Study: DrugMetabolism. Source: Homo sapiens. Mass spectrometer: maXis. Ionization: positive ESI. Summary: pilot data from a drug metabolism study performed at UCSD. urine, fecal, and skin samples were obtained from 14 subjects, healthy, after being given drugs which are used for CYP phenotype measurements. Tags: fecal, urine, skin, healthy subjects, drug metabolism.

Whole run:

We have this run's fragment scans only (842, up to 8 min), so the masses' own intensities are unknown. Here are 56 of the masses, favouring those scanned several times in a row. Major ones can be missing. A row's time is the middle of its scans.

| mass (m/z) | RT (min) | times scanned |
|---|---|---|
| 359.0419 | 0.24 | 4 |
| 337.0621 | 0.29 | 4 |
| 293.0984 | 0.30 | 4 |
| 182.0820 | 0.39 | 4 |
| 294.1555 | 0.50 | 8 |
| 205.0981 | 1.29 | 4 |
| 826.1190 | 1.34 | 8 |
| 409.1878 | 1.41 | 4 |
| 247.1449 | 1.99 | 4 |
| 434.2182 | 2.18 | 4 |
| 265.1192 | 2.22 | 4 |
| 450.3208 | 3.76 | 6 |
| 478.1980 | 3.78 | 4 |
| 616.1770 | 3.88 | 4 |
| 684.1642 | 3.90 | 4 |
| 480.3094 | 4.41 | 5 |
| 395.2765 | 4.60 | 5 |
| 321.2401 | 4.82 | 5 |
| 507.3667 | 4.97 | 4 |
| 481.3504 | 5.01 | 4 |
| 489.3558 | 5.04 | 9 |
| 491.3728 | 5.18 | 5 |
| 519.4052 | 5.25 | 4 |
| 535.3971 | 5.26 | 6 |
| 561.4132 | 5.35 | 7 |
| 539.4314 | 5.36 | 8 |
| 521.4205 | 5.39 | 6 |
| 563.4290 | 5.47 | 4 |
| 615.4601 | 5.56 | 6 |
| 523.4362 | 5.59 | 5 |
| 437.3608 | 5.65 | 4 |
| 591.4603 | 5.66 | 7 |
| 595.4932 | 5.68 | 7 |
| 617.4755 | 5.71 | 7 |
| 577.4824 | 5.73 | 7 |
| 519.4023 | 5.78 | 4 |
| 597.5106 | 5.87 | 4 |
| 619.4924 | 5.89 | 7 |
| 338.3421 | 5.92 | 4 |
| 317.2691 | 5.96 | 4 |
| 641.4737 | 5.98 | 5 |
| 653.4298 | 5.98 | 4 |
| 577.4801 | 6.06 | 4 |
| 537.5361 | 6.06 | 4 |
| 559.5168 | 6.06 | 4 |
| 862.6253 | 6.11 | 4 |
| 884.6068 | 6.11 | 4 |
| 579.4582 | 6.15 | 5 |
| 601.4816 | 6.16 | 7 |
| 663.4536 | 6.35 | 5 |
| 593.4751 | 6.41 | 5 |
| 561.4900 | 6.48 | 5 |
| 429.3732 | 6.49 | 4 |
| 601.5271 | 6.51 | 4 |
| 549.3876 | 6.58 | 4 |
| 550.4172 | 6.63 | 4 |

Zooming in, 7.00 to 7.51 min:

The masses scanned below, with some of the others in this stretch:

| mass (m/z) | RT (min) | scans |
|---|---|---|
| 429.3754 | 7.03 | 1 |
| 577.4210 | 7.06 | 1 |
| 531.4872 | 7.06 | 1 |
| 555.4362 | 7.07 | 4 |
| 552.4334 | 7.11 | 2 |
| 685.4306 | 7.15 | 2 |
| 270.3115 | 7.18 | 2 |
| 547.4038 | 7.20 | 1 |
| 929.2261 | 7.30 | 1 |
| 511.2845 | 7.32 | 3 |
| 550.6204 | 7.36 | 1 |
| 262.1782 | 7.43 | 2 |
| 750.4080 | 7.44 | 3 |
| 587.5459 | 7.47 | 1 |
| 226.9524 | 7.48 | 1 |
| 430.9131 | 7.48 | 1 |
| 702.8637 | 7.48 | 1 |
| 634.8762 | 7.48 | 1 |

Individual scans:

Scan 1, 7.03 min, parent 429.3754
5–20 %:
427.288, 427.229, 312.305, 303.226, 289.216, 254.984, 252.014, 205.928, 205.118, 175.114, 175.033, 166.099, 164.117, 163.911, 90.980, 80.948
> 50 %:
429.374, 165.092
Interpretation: The ion is C29H49O2+. This scan alone may not settle the call.

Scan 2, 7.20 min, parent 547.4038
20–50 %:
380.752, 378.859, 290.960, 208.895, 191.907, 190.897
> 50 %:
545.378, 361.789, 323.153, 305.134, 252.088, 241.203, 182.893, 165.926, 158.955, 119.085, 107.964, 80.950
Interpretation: Ion formula probably C33H55O6+. This scan alone may not settle the call. Much of the strong signal is not assigned to this ion.

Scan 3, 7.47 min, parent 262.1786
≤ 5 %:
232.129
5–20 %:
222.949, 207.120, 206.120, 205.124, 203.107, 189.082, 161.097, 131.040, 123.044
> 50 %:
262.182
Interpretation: Ion formula probably C16H24NO2+. This scan alone may not settle the call. (p = 0.61).
Assigned peaks:
  123.044 = C7H7O2+ (loss of C9H17N)
  161.097 = C11H13O+ (loss of C5H11NO)
  203.107 = C13H15O2+ (loss of C3H9N)
  205.124 = C13H17O2+ (loss of C3H7N)
  206.120 = C12H16NO2+ (loss of C4H8)
  262.182 = C16H24NO2+ precursor

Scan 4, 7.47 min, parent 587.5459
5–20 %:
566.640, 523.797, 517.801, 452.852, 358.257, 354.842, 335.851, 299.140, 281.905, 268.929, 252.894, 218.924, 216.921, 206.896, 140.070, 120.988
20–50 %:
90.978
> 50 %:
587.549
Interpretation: Ion formula probably C36H72N2NaO2+. Another ion of the same compound would help confirm this.

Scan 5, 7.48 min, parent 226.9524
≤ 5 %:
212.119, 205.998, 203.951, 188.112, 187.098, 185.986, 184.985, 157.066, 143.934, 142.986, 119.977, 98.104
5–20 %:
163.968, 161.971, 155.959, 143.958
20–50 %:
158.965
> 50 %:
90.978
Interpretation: Reads as salt cluster ion. (p = 0.97)

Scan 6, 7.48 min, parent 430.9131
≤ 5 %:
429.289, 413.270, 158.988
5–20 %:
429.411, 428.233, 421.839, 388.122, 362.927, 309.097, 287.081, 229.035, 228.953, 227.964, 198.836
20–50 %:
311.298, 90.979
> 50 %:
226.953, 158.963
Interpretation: Reads as salt cluster ion. (p = 0.80)

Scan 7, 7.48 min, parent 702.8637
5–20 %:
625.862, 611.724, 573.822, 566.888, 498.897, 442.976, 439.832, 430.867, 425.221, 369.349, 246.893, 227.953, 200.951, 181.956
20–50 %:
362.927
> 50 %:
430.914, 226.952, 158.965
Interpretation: Reads as salt cluster ion. (p = 0.91)

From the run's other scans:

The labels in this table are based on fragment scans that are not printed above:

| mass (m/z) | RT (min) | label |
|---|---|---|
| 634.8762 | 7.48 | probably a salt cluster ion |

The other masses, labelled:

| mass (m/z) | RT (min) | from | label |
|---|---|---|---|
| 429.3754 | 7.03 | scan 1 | probably C29H49O2+ |
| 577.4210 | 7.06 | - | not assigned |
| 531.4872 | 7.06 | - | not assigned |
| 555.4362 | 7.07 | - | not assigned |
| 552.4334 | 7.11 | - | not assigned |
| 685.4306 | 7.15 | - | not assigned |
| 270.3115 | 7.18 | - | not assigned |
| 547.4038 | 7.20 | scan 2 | tentatively C33H55O6+ (the spectrum may be mixed) |
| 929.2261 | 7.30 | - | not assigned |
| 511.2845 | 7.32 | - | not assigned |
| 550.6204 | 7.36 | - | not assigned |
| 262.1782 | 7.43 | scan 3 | tentatively C16H24NO2+ |
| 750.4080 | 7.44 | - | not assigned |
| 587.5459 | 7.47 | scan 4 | tentatively C36H72N2NaO2+ |
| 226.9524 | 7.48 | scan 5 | probably a salt cluster ion |
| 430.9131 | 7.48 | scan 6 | probably a salt cluster ion |
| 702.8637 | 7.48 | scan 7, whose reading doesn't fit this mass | not assigned |